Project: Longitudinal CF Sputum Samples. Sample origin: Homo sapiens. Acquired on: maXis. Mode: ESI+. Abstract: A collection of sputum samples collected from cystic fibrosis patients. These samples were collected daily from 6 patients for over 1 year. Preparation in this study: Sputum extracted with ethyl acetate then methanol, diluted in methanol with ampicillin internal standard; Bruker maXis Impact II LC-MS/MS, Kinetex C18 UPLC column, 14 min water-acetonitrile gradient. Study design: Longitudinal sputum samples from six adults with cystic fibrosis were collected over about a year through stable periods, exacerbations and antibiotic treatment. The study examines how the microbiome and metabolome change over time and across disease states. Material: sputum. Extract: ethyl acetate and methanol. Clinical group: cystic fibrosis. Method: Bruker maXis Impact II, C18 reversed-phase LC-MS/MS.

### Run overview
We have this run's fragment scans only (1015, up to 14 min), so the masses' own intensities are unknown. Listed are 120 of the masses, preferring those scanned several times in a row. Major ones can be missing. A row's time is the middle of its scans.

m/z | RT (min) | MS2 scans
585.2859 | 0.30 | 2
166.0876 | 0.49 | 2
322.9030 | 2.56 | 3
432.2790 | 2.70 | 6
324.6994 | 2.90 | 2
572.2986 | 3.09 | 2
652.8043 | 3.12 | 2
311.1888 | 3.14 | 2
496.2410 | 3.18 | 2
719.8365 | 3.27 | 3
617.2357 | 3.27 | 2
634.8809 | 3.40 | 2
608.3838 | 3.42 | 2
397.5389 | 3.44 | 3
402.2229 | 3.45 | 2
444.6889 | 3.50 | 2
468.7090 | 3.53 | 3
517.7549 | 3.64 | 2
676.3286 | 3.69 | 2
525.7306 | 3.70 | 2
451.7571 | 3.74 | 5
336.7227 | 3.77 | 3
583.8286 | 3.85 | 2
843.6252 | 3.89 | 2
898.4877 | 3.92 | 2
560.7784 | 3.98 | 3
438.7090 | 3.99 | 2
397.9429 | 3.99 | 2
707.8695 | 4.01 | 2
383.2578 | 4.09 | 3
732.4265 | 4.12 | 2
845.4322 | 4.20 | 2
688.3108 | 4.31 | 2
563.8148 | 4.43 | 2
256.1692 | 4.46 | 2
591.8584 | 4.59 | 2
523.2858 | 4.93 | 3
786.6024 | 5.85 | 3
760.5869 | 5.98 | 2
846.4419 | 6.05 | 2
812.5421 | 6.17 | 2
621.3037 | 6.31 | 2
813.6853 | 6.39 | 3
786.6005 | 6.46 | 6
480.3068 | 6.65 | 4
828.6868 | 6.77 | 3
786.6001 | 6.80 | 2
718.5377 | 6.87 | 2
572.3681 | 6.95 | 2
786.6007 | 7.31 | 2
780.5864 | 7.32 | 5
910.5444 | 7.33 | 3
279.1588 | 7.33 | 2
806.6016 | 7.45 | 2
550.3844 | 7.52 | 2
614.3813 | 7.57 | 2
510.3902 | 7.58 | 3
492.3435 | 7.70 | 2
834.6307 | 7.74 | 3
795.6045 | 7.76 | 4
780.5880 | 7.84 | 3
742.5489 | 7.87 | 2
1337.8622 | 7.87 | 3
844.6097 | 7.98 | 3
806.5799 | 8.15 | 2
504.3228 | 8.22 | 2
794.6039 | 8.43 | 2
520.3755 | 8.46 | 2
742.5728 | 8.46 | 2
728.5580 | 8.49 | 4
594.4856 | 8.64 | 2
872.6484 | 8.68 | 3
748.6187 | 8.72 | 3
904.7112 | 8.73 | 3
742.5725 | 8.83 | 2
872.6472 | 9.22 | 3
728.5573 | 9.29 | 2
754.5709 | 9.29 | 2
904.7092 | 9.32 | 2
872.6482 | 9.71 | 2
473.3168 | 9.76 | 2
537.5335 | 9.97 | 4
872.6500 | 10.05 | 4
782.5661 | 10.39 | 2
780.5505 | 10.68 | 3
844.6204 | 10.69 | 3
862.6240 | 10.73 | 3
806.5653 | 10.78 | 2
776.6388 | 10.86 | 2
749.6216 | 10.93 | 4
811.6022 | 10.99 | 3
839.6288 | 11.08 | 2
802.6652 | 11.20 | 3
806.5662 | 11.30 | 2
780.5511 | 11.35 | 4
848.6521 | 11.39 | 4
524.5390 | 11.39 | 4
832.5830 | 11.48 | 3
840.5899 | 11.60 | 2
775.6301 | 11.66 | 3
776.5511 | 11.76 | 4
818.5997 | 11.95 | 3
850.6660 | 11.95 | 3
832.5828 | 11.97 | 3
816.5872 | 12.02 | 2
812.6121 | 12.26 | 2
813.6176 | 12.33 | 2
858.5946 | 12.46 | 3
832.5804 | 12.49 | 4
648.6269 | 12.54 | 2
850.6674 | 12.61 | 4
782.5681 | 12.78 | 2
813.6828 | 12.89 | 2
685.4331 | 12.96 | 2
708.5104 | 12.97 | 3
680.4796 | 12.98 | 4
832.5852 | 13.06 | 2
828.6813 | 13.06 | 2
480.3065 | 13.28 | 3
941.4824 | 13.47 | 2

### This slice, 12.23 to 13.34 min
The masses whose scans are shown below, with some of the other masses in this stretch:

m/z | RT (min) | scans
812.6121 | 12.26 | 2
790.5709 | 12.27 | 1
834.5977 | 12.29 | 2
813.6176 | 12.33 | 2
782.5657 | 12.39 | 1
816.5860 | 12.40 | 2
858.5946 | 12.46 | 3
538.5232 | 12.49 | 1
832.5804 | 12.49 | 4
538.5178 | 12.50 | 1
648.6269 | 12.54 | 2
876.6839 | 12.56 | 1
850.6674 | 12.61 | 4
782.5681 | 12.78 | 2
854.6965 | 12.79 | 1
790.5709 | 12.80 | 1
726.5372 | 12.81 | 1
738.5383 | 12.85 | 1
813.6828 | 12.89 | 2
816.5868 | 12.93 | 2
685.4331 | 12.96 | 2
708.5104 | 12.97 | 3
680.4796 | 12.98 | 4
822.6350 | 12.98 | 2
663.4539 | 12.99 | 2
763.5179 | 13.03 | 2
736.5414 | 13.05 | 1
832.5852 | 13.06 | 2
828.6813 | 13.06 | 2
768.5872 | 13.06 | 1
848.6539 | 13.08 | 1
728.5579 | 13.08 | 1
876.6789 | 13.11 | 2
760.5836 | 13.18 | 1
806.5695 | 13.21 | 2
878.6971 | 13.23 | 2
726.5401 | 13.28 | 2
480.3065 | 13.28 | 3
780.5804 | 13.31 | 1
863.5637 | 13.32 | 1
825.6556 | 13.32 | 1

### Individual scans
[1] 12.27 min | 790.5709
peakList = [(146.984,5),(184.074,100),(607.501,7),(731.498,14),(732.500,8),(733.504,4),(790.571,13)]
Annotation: Tentative composition C44H82NNaO7P+. Class: Glycerophospholipids.
Annotated peaks:
- 146.984: C4H4O4P+
- 731.498: C41H73NaO7P+ (C3H9N lost)
- 790.571: C44H82NNaO7P+ (precursor)

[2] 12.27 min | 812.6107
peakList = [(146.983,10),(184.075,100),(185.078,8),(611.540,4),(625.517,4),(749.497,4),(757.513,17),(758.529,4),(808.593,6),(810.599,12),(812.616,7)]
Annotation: C46H87NO8P+; most likely C46H86NO8P as [M+H]+. No structure assigned. Class: Glycerophospholipids.
Annotated peaks:
- 146.983: C4H4O4P+
- 611.540: C41H71O3+
- 625.517: C34H74O7P+ (C12H13NO lost)
- 812.616: C46H87NO8P+ (precursor)

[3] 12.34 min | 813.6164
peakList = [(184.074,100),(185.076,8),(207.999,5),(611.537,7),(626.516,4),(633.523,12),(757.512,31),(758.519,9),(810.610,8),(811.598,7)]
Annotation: Tentative composition C45H86N2O8P+. A better scan would help confirm this.
Annotated peaks:
- 207.999: C5H7NO6P+

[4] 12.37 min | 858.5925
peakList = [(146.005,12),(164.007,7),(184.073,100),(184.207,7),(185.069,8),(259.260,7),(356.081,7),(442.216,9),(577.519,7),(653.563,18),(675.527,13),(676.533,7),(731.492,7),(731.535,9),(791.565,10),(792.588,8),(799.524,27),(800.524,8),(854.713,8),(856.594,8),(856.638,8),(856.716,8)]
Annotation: C50H85NO8P+; most likely C50H84NO8P as [M+H]+. No structure assigned. A better scan would help confirm this.
Annotated peaks:
- 184.207: C12H26N+
- 577.519: C37H69O4+
- 731.492: C43H72O7P+ (C7H13NO lost)
- 731.535: C44H76O6P+ (C6H9NO2 lost)
- 792.588: C46H83NO7P+ (C4H2O lost)
- 799.524: C47H76O8P+ (C3H9N lost)
- 800.524: C46H75NO8P+ (C4H10 lost)

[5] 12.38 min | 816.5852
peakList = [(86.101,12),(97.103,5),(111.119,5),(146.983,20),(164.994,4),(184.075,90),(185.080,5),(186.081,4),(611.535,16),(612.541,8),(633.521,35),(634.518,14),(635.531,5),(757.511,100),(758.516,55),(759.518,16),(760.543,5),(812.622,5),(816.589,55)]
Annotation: Tentative composition C46H84NNaO7P+. Class: Glycerophospholipids.
Annotated peaks:
- 146.983: C4H4O4P+
- 757.511: C43H75NaO7P+ (C3H9N lost)
- 816.589: C46H84NNaO7P+ (precursor)

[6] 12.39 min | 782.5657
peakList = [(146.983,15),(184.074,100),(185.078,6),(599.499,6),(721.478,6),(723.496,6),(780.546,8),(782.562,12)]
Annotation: Tentative composition C44H81NO8P+. Class: Glycerophospholipids.
Annotated peaks:
- 146.983: C4H4O4P+
- 599.499: C39H67O4+ (C5H14NO4P lost)
- 723.496: C41H72O8P+ (C3H9N lost)
- 782.562: C44H81NO8P+ (precursor)

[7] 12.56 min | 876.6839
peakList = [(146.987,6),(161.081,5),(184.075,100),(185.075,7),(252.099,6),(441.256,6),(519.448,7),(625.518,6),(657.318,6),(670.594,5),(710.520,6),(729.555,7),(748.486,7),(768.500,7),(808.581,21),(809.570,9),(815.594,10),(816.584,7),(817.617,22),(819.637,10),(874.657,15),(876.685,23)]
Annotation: Likely the lipid PC O-44:6 (C52H94NO7P, [M+H]+).
Annotated peaks:
- 161.081: C7H13O4+
- 729.555: C45H78O5P+ (C7H17NO2 lost)
- 876.685: C52H95NO7P+ (precursor)

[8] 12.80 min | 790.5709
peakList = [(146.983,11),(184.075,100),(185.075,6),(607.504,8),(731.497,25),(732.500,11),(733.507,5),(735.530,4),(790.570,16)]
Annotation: Tentative composition C44H82NNaO7P+. Class: Glycerophospholipids.
Annotated peaks:
- 146.983: C4H4O4P+
- 731.497: C41H73NaO7P+ (C3H9N lost)
- 733.507: C41H75NaO7P+ (C3H7N lost)
- 790.570: C44H82NNaO7P+ (precursor)

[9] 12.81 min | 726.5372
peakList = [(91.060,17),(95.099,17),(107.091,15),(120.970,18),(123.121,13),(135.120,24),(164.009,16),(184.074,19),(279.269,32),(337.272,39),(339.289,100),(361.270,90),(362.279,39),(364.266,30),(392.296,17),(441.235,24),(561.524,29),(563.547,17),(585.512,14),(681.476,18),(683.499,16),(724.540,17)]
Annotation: Tentative composition C41H77NO7P+. A better scan would help confirm this.
Annotated peaks:
- 164.009: C4H7NO4P+
- 279.269: C19H35O+
- 337.272: C21H37O3+
- 339.289: C21H39O3+
- 361.270: C23H37O3+
- 362.279: C19H41NO3P+
- 392.296: C27H38NO+
- 441.235: C23H38O6P+
- 561.524: C37H69O3+ (C4H8NO4P lost)
- 683.499: C39H72O7P+ (C2H5N lost)

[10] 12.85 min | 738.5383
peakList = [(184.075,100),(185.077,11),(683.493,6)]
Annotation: C42H77NO7P+; most likely C42H76NO7P as [M+H]+. No structure assigned. A better scan would help confirm this.
Annotated peaks:
- 683.493: C39H72O7P+ (C3H5N lost)

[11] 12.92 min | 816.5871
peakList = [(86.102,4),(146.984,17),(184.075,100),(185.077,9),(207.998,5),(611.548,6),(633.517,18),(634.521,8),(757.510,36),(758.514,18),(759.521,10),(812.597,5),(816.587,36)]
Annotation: Tentative composition C46H84NNaO7P+. Class: Glycerophospholipids.
Annotated peaks:
- 146.984: C4H4O4P+
- 757.510: C43H75NaO7P+ (C3H9N lost)
- 759.521: C43H77NaO7P+ (C3H7N lost)
- 816.587: C46H84NNaO7P+ (precursor)

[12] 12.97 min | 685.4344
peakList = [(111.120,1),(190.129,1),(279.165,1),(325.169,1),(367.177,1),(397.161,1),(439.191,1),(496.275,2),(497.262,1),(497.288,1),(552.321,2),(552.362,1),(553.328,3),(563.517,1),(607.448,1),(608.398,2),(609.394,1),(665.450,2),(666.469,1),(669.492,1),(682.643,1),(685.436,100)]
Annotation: Tentative composition C42H63NaO4P+. Another ion of the same compound would help confirm this.

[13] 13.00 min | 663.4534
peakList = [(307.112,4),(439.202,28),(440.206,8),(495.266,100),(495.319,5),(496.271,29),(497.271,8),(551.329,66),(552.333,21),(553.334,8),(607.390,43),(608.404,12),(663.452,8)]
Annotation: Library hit: Tris(2,4-di-tert-butylphenyl)phosphate; C42H63O4P; [M+H]+; CC(C)(C)c1ccc(OP(=O)(Oc2ccc(C(C)(C)C)cc2C(C)(C)C)Oc2ccc(C(C)(C)C)cc2C(C)(C)C)c(C(C)(C)C)c1. Compound class: Organic acids and derivatives / Organic phosphoric acids and derivatives.
Annotated peaks:
- 439.202: C26H32O4P+
- 495.266: C30H40O4P+ (C12H24 lost)
- 551.329: C34H48O4P+ (C8H16 lost)
- 607.390: C38H56O4P+ (C4H8 lost)
- 663.452: C42H64O4P+ (precursor)

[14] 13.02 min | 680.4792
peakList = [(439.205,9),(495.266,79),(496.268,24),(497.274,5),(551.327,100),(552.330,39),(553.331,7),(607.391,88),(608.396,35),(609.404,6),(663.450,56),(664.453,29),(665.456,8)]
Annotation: Appears at about the same time as scan 13, and the two masses fit one molecule, C42H63O4P, as [M+H]+ there and [M+NH4]+ here. The ion is then C42H67NO4P+.
Annotated peaks:
- 439.205: C26H32O4P+
- 495.266: C30H40O4P+ (C12H27N lost)
- 551.327: C34H48O4P+ (C8H19N lost)
- 607.391: C38H56O4P+ (C4H11N lost)
- 609.404: C38H58O4P+ (C4H9N lost)
- 663.450: C42H64O4P+ (NH3 lost)
- 664.453: C41H63NO4P+ (CH4 lost)

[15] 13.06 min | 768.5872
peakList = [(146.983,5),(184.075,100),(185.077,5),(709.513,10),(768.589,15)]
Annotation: Tentative composition C44H83NO7P+. Class: Glycerophospholipids. A better scan would help confirm this.
Annotated peaks:
- 146.983: C4H4O4P+
- 709.513: C41H74O7P+ (C3H9N lost)
- 768.589: C44H83NO7P+ (precursor)

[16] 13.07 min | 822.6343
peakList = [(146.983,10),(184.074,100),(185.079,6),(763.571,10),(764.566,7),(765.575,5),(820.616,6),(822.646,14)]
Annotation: Likely the lipid PC O-40:5 (C48H88NO7P, [M+H]+). A better scan would help confirm this.
Annotated peaks:
- 146.983: C4H4O4P+
- 765.575: C45H82O7P+ (C3H7N lost)

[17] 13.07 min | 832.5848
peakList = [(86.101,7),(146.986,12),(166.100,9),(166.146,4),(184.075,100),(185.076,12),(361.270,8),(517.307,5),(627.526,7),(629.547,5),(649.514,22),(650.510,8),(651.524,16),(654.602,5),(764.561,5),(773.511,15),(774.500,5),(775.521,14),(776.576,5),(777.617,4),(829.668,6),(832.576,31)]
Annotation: Likely the lipid PC 40:7 (C48H82NO8P, [M+H]+).
Annotated peaks:
- 361.270: C23H37O3+
- 517.307: C30H46O5P+
- 629.547: C41H73O4+
- 764.561: C44H79NO7P+ (C4H4O lost)
- 773.511: C45H74O8P+ (C3H9N lost)
- 774.500: C44H73NO8P+ (C4H10 lost)
- 775.521: C45H76O8P+ (C3H7N lost)
- 832.576: C48H83NO8P+ (precursor)

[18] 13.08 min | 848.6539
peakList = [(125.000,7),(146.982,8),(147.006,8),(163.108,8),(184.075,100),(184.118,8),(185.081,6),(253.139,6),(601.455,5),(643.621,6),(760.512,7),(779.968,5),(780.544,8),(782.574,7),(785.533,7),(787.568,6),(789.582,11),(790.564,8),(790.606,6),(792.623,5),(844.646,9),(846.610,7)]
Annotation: A weak lead: PC O-42:6, C50H90NO7P, [M+H]+.
Annotated peaks:
- 125.000: C2H6O4P+
- 601.455: C34H66O6P+
- 789.582: C47H82O7P+ (C3H9N lost)
- 790.606: C47H85NO6P+ (C3H6O lost)
- 792.623: C47H87NO6P+ (C3H4O lost)

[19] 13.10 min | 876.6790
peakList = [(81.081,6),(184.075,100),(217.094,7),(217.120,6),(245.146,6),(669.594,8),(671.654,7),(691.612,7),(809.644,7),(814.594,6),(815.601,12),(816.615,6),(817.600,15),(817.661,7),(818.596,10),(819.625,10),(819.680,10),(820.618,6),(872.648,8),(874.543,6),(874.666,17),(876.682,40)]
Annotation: A weak lead: PC O-44:6, C52H94NO7P, [M+H]+.
Annotated peaks:
- 217.120: C14H17O2+
- 669.594: C41H82O4P+
- 809.644: C48H90O7P+ (C4H5N lost)
- 818.596: C48H85NO7P+ (C4H10 lost)
- 819.625: C49H88O7P+ (C3H7N lost)
- 820.618: C48H87NO7P+ (C4H8 lost)
- 876.682: C52H95NO7P+ (precursor)

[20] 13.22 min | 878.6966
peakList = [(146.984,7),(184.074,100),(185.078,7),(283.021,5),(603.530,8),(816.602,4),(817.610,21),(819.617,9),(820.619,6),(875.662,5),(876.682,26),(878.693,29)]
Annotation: C52H97NO7P+; most likely C52H96NO7P as [M+H]+. No structure assigned.
Annotated peaks:
- 146.984: C4H4O4P+
- 819.617: C49H88O7P+ (C3H9N lost)
- 820.619: C48H87NO7P+ (C4H10 lost)
- 878.693: C52H97NO7P+ (precursor)

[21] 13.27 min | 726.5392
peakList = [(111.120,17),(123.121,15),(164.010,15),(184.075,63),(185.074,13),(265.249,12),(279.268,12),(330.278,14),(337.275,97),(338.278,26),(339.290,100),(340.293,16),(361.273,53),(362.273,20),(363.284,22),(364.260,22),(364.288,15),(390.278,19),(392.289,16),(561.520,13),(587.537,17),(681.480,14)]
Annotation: Tentative composition C41H77NO7P+. Class: Glycerophospholipids.
Annotated peaks:
- 164.010: C4H7NO4P+
- 279.268: C19H35O+
- 330.278: C22H36NO+
- 337.275: C21H37O3+
- 339.290: C21H39O3+
- 361.273: C23H37O3+
- 392.289: C20H43NO4P+
- 561.520: C37H69O3+ (C4H8NO4P lost)
- 587.537: C39H71O3+ (C2H6NO4P lost)
- 681.480: C39H70O7P+ (C2H7N lost)

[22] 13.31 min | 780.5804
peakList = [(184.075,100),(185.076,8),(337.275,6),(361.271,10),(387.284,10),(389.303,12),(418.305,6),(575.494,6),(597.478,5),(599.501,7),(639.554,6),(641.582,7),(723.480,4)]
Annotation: Tentative composition C45H81NO7P+. What was isolated is the M+2 isotope of that ion.

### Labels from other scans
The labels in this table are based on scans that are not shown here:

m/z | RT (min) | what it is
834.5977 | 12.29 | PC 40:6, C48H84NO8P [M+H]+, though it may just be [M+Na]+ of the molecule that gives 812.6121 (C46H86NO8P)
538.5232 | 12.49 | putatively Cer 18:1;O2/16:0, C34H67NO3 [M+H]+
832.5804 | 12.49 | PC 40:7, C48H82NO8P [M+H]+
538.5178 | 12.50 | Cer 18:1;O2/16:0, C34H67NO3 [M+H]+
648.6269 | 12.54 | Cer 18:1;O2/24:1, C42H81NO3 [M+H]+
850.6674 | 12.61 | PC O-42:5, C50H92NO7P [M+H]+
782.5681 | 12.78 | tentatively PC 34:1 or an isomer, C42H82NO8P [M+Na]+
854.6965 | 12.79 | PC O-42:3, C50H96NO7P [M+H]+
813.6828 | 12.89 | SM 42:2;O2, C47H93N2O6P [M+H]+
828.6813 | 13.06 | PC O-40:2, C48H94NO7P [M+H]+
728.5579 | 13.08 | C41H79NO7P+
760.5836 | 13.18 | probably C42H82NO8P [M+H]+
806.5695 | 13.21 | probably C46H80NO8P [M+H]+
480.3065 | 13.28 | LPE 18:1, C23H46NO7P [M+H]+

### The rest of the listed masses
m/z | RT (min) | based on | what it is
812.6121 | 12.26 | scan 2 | probably C46H86NO8P [M+H]+
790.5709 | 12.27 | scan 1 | tentatively C44H82NNaO7P+
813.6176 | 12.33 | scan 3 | tentatively C45H86N2O8P+
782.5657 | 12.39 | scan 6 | tentatively C44H81NO8P+
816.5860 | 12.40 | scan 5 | tentatively C46H84NNaO7P+
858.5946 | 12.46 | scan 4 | probably C50H84NO8P [M+H]+
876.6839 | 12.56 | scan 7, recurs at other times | likely PC O-44:6, C52H94NO7P [M+H]+ (perhaps background, or a peak's tail)
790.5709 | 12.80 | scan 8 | tentatively C44H82NNaO7P+
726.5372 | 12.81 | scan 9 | tentatively C41H77NO7P+
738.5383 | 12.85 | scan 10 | probably C42H76NO7P [M+H]+
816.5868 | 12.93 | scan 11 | tentatively C46H84NNaO7P+
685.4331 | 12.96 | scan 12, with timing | probably [M+Na]+ of the molecule that gives 663.4539 (putatively Tris(2,4-di-tert-butylphenyl)phosphate), usually a lab contaminant
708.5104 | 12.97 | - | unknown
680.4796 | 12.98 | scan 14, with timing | probably [M+NH4]+ of the molecule that gives 663.4539 (putatively Tris(2,4-di-tert-butylphenyl)phosphate), usually a lab contaminant
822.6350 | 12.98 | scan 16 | likely PC O-40:5, C48H88NO7P [M+H]+
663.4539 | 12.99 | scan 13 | putatively Tris(2,4-di-tert-butylphenyl)phosphate, C42H63O4P [M+H]+, usually a lab contaminant
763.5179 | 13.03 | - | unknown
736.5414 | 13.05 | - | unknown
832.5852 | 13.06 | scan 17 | likely PC 40:7, C48H82NO8P [M+H]+
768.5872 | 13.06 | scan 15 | tentatively C44H83NO7P+
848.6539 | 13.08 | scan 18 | tentatively PC O-42:6, C50H90NO7P [M+H]+
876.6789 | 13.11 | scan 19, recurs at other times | tentatively PC O-44:6, C52H94NO7P [M+H]+ (perhaps background, or a peak's tail)
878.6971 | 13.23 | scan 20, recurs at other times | probably C52H96NO7P [M+H]+ (perhaps background, or a peak's tail)
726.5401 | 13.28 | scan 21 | tentatively C41H77NO7P+
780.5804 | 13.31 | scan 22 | perhaps an isotope peak of C45H81NO7P+
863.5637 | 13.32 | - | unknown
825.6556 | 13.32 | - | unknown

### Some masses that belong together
- At 12.99 min, 3 masses probably come from one molecule, putatively Tris(2,4-di-tert-butylphenyl)phosphate (C42H63O4P), usually a lab contaminant: 663.4539 [M+H]+, 685.4331 [M+Na]+ and 680.4796 [M+NH4]+.